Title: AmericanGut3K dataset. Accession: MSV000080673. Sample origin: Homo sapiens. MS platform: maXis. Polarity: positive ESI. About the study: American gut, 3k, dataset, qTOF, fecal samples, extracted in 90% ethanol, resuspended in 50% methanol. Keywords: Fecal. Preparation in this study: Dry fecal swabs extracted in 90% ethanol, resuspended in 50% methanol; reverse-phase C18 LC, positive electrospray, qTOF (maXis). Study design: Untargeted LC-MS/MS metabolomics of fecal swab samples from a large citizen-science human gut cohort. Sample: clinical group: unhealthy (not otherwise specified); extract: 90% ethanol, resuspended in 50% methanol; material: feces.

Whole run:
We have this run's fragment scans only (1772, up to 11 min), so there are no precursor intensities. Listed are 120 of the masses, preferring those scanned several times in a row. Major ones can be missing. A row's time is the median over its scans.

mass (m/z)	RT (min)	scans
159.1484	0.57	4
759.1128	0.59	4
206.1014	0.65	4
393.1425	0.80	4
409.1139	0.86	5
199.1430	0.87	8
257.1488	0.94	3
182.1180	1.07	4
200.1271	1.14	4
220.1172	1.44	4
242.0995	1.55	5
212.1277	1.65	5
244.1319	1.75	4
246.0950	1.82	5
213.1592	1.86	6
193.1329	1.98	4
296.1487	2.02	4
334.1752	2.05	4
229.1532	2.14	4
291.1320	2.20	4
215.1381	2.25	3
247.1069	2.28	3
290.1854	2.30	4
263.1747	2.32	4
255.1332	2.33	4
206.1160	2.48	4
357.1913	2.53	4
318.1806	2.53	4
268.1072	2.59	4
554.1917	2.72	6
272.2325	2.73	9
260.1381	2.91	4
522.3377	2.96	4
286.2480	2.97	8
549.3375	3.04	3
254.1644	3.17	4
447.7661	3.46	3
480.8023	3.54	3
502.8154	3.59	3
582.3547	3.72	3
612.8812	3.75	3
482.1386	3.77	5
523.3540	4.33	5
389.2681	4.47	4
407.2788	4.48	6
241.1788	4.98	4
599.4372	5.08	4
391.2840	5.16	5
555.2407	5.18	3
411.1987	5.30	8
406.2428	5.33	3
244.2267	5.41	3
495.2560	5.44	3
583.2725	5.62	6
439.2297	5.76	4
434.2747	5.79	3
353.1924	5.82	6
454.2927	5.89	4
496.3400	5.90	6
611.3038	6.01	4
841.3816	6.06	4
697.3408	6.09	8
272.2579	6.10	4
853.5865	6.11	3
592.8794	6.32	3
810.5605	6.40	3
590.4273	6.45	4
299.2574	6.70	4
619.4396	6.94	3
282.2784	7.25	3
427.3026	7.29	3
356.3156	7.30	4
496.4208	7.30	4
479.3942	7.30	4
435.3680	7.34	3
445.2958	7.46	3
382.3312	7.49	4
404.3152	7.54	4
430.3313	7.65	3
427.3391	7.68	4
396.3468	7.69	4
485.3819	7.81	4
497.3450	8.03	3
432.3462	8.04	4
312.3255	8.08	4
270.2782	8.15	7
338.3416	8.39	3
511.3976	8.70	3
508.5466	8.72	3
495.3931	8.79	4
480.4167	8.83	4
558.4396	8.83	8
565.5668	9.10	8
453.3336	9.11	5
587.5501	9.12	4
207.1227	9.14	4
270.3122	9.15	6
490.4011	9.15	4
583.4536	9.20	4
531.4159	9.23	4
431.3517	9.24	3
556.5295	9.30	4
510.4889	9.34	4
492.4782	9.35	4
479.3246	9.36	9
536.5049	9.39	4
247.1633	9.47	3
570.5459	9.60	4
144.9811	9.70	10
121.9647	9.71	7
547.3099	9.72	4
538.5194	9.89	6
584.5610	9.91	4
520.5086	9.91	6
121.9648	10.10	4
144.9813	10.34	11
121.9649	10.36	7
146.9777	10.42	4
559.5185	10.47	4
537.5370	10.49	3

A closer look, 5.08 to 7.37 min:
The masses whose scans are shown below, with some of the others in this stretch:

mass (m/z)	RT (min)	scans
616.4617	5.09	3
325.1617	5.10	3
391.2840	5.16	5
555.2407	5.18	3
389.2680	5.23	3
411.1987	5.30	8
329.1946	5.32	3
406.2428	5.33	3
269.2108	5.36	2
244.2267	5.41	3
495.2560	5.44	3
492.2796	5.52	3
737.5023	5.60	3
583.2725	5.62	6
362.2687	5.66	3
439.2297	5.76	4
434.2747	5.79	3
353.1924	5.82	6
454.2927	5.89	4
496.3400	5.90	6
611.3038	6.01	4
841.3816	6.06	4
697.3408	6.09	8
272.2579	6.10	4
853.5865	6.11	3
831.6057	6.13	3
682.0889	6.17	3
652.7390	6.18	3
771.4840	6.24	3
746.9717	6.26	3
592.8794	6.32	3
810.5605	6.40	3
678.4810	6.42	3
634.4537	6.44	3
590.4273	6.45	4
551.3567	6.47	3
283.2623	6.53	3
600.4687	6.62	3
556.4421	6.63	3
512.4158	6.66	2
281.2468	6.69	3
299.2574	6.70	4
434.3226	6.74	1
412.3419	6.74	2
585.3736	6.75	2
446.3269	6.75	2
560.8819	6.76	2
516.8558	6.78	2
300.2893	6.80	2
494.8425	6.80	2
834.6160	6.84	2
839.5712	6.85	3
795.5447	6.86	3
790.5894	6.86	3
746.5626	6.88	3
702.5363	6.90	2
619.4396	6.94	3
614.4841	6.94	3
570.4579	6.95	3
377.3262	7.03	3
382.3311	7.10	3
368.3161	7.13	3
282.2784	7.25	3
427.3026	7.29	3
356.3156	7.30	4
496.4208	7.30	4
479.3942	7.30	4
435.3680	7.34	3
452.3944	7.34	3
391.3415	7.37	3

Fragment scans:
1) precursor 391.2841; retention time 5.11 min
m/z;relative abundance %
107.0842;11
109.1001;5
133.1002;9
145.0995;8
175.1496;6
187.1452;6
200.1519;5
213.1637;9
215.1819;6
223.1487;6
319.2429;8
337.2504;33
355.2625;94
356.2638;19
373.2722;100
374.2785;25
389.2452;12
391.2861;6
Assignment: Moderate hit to 3a,7k-chenodeoxy-cholic-acid, CC(CCC(=O)O)C1CCC2C3C(=O)CC4CC(O)CCC4(C)C3CCC12C; C24H38O4 as [M+H]+. The formula is firmer than the structure. Ambiguous: 12-Ketolithocholic acid (CC(CCC(=O)O)C1CCC2C3CCC4CC(O)CCC4(C)C3CC(=O)C12C) fits too.
Fragment ions: 337.2504 C24H33O+ (loss of 3 H2O); 355.2625 C24H35O2+ (loss of 2 H2O); 373.2722 C24H37O3+ (loss of H2O); 391.2861 precursor

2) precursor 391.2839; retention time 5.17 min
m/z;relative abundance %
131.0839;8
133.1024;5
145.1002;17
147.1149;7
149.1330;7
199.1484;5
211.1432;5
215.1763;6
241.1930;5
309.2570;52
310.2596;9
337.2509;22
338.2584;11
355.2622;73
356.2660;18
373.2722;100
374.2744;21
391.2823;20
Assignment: C24H38O4, [M+H]+: 12-Ketolithocholic acid or an isomer (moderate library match). C12CCC3C(CC(=O)C4(C)C(C(C)CCC(=O)O)CCC34)C1(C)CCC(O)C2.
Fragment ions: 145.1002 C11H13+; 309.2570 C23H33+; 337.2509 C24H33O+ (loss of 3 H2O); 338.2584 C24H34O+•; 355.2622 C24H35O2+ (loss of 2 H2O); 373.2722 C24H37O3+ (loss of H2O); 391.2823 precursor

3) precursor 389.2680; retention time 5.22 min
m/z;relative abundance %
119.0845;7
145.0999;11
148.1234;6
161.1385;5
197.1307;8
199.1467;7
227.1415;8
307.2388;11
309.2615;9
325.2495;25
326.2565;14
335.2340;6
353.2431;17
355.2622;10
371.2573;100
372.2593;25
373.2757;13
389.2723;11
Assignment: Composition C24H37O4+; not identified further. Class: Steroids and steroid derivatives.
Fragment ions: 119.0845 C9H11+; 145.0999 C11H13+; 197.1307 C15H17+; 199.1467 C15H19+; 227.1415 C16H19O+; 307.2388 C23H31+; 325.2495 C23H33O+ (loss of CH2O2 + H2O); 326.2565 C23H34O+•; 335.2340 C24H31O+ (loss of 3 H2O); 371.2573 C24H35O3+ (loss of H2O)

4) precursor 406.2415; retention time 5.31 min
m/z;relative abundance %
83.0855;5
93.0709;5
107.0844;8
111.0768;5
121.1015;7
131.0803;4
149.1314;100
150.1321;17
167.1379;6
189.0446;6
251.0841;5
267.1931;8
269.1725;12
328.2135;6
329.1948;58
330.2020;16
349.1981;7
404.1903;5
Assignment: C19H36NO8+; most likely C19H32O8 as [M+NH4]+. No structure assigned.
Fragment ions: 83.0855 C6H11+; 107.0844 C8H11+; 149.1314 C11H17+; 267.1931 C16H27O3+; 269.1725 C15H25O4+; 329.1948 C17H29O6+ (loss of C2H7NO2)

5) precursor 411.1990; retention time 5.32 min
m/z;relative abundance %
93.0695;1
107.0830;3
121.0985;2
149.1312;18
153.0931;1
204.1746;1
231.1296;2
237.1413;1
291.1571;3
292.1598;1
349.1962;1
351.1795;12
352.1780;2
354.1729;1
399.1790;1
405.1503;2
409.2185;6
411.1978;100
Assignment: Elutes with scan 4, and the two masses fit one molecule, C19H32O8, as [M+NH4]+ there and [M+Na]+ here. The ion is then C19H32NaO8+.
Fragment ions: 93.0695 C7H9+; 149.1312 C11H17+; 291.1571 C17H23O4+; 349.1962 C18H30NaO5+ (loss of CH2O3); 351.1795 C19H27O6+; 411.1978 precursor

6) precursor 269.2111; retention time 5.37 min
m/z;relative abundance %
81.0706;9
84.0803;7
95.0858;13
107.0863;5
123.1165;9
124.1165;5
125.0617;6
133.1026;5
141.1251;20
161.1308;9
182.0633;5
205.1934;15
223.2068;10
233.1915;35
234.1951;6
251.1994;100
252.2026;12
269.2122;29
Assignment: Composition C16H29O3+; not identified further.
Fragment ions: 95.0858 C7H11+; 123.1165 C9H15+; 205.1934 C15H25+ (loss of CH2O2 + H2O); 251.1994 C16H27O2+ (loss of H2O); 269.2122 precursor

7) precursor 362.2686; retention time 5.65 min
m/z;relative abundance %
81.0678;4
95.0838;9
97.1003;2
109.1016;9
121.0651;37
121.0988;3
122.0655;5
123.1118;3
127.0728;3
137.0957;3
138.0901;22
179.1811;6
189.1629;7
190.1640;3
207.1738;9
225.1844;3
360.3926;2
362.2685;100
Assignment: Tentative composition C22H36NO3+. This scan alone may not settle the call.

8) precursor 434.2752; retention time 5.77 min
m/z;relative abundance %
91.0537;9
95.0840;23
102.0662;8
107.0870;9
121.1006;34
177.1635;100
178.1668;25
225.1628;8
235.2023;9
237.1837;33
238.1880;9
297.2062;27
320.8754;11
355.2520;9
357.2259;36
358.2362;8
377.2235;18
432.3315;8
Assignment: Composition C21H40NO8+; not identified further.
Fragment ions: 91.0537 C7H7+; 95.0840 C7H11+; 121.1006 C9H13+; 177.1635 C13H21+; 225.1628 C17H21+; 237.1837 C15H25O2+; 297.2062 C20H27NO+•; 357.2259 C19H33O6+ (loss of C2H7NO2)

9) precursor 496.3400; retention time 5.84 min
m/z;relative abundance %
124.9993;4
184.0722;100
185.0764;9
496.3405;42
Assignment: Composition C24H51NO7P+; not identified further.
Fragment ions: 124.9993 C2H6O4P+; 184.0722 C5H15NO4P+; 496.3405 precursor

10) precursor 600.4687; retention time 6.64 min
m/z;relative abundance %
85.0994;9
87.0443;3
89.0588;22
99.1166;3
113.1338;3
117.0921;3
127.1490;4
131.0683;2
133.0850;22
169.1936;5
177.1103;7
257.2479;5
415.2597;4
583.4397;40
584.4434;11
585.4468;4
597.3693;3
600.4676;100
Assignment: Tentatively Polidocanol, CCCCCCCCCCCCOCCOCCOCCOCCOCCOCCOCCOCCOCCO or a related isomer (C30H62O10, [M+NH4]+). Class: Organooxygen compounds.
Fragment ions: 87.0443 C4H7O2+; 89.0588 C4H9O2+; 99.1166 C7H15+; 133.0850 C6H13O3+; 169.1936 C12H25+; 583.4397 C30H63O10+ (loss of NH3); 600.4676 precursor

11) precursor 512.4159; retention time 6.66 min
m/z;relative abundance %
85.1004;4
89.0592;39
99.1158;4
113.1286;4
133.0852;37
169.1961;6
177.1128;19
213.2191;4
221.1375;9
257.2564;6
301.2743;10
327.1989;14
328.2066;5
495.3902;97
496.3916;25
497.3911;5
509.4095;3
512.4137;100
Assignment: Tentative composition C26H58NO8+. This scan alone may not settle the call.

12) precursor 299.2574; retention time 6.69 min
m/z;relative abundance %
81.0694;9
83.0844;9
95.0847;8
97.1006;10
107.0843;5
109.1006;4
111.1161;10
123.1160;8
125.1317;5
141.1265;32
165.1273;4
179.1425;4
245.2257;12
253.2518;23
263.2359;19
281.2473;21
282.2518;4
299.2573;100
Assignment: C18H35O3+; most likely C18H34O3 as [M+H]+. No structure assigned.
Ranked candidates for C18H34O3 [M+H]+: 10-Oxooctadecanoic acid, CCCCCCCCC(=O)CCCCCCCCC(=O)O: 0.26; FA 18:1+1O, CCCCCCCCC1OC1CCCCCCCC(=O)O: 0.05; something else: 0.69
Fragment ions: 81.0694 C6H9+; 83.0844 C6H11+; 95.0847 C7H11+; 97.1006 C7H13+; 107.0843 C8H11+; 109.1006 C8H13+; 111.1161 C8H15+; 123.1160 C9H15+; 125.1317 C9H17+; 141.1265 C9H17O+; 245.2257 C18H29+ (loss of 3 H2O); 253.2518 C17H33O+ (loss of CH2O2); 263.2359 C18H31O+ (loss of 2 H2O); 299.2573 precursor

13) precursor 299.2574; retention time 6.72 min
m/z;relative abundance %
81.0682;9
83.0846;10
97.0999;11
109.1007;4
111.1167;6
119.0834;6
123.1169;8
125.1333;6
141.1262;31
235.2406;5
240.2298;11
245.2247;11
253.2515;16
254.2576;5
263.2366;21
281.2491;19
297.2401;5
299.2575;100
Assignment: C18H35O3+; most likely C18H34O3 as [M+H]+. No structure assigned.

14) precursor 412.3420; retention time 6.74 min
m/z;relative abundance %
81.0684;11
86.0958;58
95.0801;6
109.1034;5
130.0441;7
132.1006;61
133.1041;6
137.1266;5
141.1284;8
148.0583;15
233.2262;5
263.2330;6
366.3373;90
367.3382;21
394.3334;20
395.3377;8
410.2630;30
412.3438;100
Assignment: By mass alone: 86.0958 C5H12N+, 81.0684 C6H9+. Commonly read as 86.0958 (leucine or isoleucine immonium), though other structures fit. No formula scored well. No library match.

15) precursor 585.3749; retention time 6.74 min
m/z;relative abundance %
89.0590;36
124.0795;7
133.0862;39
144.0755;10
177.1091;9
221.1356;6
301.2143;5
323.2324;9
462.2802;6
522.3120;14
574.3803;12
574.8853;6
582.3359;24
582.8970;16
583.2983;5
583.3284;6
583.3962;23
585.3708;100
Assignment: By mass alone: 144.0755 C5H10N3O2+, 89.0590 C4H9O2+. Commonly read as 89.0590 (polyethylene glycol unit), though other structures fit. No formula scored well. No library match.

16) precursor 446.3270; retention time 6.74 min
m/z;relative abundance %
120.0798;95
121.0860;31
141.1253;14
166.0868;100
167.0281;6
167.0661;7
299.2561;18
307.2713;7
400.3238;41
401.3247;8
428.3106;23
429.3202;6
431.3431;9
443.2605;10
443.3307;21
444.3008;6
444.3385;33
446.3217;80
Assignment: Tentative composition C27H44NO4+. This scan alone may not settle the call.

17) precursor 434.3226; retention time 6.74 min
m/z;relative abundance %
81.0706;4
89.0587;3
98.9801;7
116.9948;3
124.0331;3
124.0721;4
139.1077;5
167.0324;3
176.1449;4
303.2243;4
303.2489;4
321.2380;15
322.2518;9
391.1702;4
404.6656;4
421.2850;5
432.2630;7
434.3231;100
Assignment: Tentative composition C24H45NNaO4+. This ion alone may not settle the call.

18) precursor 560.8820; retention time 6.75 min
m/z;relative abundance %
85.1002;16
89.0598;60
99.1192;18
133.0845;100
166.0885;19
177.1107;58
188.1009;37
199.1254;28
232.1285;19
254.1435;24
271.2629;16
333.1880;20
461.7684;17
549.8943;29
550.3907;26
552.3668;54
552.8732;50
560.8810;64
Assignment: By mass alone: 89.0598 C4H9O2+, 85.1002 C6H13+. Commonly read as 89.0598 (polyethylene glycol unit), though other structures fit. No formula scored well. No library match.

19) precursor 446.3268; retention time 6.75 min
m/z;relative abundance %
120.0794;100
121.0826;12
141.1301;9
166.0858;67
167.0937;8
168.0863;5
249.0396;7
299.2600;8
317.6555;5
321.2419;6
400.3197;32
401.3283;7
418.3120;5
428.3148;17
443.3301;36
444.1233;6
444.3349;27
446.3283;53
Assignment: Mass differences fit H2O to 428.3148, CH2O2 to 400.3197. By mass alone: 166.0858 C9H12NO2+, 120.0794 C8H10N+. Commonly read as 120.0794 (phenylalanine immonium), though other structures fit. No formula scored well. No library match.

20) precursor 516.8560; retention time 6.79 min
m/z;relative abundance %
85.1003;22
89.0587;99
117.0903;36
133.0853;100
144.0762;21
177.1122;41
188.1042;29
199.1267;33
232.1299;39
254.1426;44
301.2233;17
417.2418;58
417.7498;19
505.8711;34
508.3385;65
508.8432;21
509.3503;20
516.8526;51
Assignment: By mass alone: 133.0853 C6H13O3+, 117.0903 C6H13O2+, 89.0587 C4H9O2+, 85.1003 C6H13+. Commonly read as 133.0853 (polyethylene glycol unit), 89.0587 (polyethylene glycol unit), though other structures fit. No formula scored well. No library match.

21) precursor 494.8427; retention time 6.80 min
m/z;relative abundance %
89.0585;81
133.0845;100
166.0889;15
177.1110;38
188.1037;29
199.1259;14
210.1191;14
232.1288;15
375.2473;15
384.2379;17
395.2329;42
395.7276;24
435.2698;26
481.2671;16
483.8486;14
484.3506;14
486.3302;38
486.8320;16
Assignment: By mass alone: 89.0585 C4H9O2+. Commonly read as 89.0585 (polyethylene glycol unit), though other structures fit. No formula scored well. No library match.

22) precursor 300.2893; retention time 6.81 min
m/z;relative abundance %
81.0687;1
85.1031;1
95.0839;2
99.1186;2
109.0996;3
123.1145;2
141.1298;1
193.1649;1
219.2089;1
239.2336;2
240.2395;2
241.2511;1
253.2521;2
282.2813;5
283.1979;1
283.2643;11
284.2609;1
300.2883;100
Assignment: Composition C18H38NO2+; not identified further.

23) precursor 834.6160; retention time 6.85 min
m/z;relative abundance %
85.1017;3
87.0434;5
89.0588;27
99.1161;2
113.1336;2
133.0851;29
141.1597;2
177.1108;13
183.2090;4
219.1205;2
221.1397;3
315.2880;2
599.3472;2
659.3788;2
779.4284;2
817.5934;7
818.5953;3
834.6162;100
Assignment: By mass alone: 133.0851 C6H13O3+, 99.1161 C7H15+, 89.0588 C4H9O2+, 87.0434 C4H7O2+. Commonly read as 133.0851 (polyethylene glycol unit), 89.0588 (polyethylene glycol unit), though other structures fit. No formula scored well. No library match.

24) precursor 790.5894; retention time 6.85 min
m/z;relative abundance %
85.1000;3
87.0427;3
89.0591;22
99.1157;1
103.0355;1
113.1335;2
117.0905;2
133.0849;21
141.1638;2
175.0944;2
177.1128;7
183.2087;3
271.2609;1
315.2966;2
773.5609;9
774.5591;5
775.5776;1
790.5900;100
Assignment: Mass differences fit NH3 to 773.5609. By mass alone: 117.0905 C6H13O2+, 99.1157 C7H15+, 89.0591 C4H9O2+, 87.0427 C4H7O2+, 85.1000 C6H13+. Commonly read as 89.0591 (polyethylene glycol unit), though other structures fit. No formula scored well. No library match.

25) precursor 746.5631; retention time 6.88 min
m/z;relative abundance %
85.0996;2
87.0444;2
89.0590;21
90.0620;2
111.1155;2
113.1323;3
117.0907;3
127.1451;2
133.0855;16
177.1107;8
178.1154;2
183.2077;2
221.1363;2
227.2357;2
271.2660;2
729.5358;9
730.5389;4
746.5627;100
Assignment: By mass alone: 133.0855 C6H13O3+, 117.0907 C6H13O2+, 113.1323 C8H17+, 111.1155 C8H15+, 89.0590 C4H9O2+. Commonly read as 133.0855 (polyethylene glycol unit), 89.0590 (polyethylene glycol unit), though other structures fit. No formula scored well. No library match.

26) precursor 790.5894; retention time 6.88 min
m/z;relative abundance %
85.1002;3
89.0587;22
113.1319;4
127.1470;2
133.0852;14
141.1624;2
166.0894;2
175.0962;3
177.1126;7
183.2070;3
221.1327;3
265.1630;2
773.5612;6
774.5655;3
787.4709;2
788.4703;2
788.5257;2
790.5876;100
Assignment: C39H84NO14+; most likely C39H80O14 as [M+NH4]+. No structure assigned.
Ranked candidates for C39H80O14 [M+NH4]+: CCCCCCCCCCCCCOCCOCCOCCOCCOCCOCCOCCOCCOCCOCCOCCOCCOCCO: 0.37; CC(C)CCCCCCCCCCOCCOCCOCCOCCOCCOCCOCCOCCOCCOCCOCCOCCOCCO: 0.06; something else: 0.57
Fragment ions: 85.1002 C6H13+; 89.0587 C4H9O2+; 113.1319 C8H17+; 127.1470 C9H19+; 133.0852 C6H13O3+; 141.1624 C10H21+; 175.0962 C8H15O4+; 265.1630 C12H25O6+; 790.5876 precursor

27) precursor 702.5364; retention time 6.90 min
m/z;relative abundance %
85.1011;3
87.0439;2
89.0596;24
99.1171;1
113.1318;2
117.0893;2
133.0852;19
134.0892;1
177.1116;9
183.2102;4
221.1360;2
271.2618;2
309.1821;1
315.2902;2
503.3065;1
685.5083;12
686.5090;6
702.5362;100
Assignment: Mass differences fit NH3 to 685.5083. By mass alone: 133.0852 C6H13O3+, 113.1318 C8H17+, 89.0596 C4H9O2+, 87.0439 C4H7O2+, 85.1011 C6H13+. Commonly read as 133.0852 (polyethylene glycol unit), 89.0596 (polyethylene glycol unit), though other structures fit. No formula scored well. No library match.

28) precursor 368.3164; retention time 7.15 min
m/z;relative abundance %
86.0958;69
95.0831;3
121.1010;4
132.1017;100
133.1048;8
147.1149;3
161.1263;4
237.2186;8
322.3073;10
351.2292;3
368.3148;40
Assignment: Lipid FA 16:1 amide of leucine (C22H41NO3, [M+H]+); chains and positions are not fixed.
Fragment ions: 86.0958 C5H12N+; 132.1017 C6H14NO2+; 237.2186 C16H29O+; 322.3073 C21H40NO+ (loss of CH2O2); 368.3148 precursor

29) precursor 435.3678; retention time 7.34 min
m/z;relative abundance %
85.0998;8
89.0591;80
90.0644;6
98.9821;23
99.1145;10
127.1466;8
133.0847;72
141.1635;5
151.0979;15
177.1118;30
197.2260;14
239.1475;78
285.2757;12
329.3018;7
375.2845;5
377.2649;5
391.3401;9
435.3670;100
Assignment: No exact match. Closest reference: Laureth-5, CCCCCCCCCCCCOCCOCCOCCOCCOCCO ([M+H]+ 407.3367), shifted by +28.0313 (+C2H4). Likely C24H50O6, observed as [M+H]+. Reads as C2H4 more (chain two carbons longer, or two methyls). The link is tentative.
Fragment ions: 85.0998 C6H13+; 127.1466 C9H19+; 141.1635 C10H21+; 197.2260 C14H29+; 239.1475 C10H23O6+; 435.3670 precursor

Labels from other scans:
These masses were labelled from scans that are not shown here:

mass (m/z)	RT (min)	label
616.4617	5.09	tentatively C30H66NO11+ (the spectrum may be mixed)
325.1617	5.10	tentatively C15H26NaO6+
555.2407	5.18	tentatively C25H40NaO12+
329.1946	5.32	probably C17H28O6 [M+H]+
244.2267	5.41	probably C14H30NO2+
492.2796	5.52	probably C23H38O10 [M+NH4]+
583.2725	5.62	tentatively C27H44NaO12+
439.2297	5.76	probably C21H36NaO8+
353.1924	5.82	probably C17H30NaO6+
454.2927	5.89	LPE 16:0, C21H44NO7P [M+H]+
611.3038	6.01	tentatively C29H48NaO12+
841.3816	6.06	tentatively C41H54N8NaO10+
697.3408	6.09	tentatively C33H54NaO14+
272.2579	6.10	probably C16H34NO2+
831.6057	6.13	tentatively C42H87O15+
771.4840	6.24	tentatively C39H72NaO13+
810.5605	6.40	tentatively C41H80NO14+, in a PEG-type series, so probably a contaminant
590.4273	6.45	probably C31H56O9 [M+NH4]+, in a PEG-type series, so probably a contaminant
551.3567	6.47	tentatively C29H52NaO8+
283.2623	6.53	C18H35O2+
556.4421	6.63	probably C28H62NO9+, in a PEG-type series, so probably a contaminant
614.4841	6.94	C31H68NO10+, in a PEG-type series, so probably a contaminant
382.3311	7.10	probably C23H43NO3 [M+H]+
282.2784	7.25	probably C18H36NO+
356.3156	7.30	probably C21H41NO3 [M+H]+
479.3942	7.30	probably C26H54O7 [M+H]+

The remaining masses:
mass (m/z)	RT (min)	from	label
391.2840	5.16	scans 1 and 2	tentatively 3a,7k-chenodeoxy-cholic-acid or an isomer, C24H38O4 [M+H]+
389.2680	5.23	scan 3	C24H37O4+
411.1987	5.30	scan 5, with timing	probably [M+Na]+ of the molecule that gives 406.2428 (C19H32O8)
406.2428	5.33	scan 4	probably C19H32O8 [M+NH4]+
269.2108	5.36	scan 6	C16H29O3+
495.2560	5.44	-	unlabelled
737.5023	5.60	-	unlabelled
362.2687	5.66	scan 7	tentatively C22H36NO3+
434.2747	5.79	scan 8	C21H40NO8+
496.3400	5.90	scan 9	C24H51NO7P+
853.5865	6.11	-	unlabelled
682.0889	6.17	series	probably a PEG-type polymer or detergent, one of a series 44.026 Da apart in neutral mass
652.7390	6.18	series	probably a PEG-type polymer or detergent, one of a series 44.026 Da apart in neutral mass
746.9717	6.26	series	probably a PEG-type polymer or detergent, one of a series 44.026 Da apart in neutral mass
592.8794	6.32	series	probably a PEG-type polymer or detergent, one of a series 44.026 Da apart in neutral mass
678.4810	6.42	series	probably a PEG-type polymer or detergent, one of a series 44.026 Da apart in neutral mass
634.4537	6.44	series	probably a PEG-type polymer or detergent, one of a series 44.026 Da apart in neutral mass
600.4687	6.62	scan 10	tentatively Polidocanol or an isomer, C30H62O10 [M+NH4]+, usually a lab contaminant
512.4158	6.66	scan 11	tentatively C26H58NO8+, in a PEG-type series, so probably a contaminant
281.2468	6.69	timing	probably [M+H-H2O]+ of the molecule that gives 299.2574 (C18H34O3)
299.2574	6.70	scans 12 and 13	probably C18H34O3 [M+H]+
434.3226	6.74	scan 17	tentatively C24H45NNaO4+
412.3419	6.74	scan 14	unlabelled
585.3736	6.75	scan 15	unlabelled
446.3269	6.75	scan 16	tentatively C27H44NO4+
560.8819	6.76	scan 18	unlabelled
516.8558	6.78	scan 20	unlabelled
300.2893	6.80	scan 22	probably C18H38NO2+
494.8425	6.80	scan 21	unlabelled
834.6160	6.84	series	probably a PEG-type polymer or detergent, one of a series 44.026 Da apart in neutral mass
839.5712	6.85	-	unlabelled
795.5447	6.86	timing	probably [M+Na]+ of the molecule that gives 790.5894 (C39H80O14), in a PEG-type series, so probably a contaminant
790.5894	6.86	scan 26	probably C39H80O14 [M+NH4]+, in a PEG-type series, so probably a contaminant
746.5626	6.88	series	probably a PEG-type polymer or detergent, one of a series 44.026 Da apart in neutral mass
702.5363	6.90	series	probably a PEG-type polymer or detergent, one of a series 44.026 Da apart in neutral mass
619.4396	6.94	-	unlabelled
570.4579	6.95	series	probably a PEG-type polymer or detergent, one of a series 44.026 Da apart in neutral mass
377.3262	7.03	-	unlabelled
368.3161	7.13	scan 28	FA 16:1 amide of leucine, C22H41NO3 [M+H]+
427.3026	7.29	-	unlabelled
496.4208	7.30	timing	probably [M+NH4]+ of the molecule that gives 479.3942 (C26H54O7)
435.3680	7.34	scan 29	probably C24H50O6 [M+H]+
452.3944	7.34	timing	probably [M+NH4]+ of the molecule that gives 435.3680 (C24H50O6)
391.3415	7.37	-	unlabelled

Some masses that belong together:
- At 5.33 min, 2 masses probably come from one molecule, C19H32O8: 406.2428 [M+NH4]+ and 411.1987 [M+Na]+.
- At 6.70 min, 2 masses probably come from one molecule, C18H34O3: 299.2574 [M+H]+ and 281.2468 [M+H-H2O]+.
- At 6.86 min, 2 masses probably come from one molecule, C39H80O14, in a PEG-type series, so probably a contaminant: 790.5894 [M+NH4]+ and 795.5447 [M+Na]+.
- At 7.30 min, 2 masses probably come from one molecule, C26H54O7: 479.3942 [M+H]+ and 496.4208 [M+NH4]+.
- At 7.34 min, 2 masses probably come from one molecule, C24H50O6: 435.3680 [M+H]+ and 452.3944 [M+NH4]+.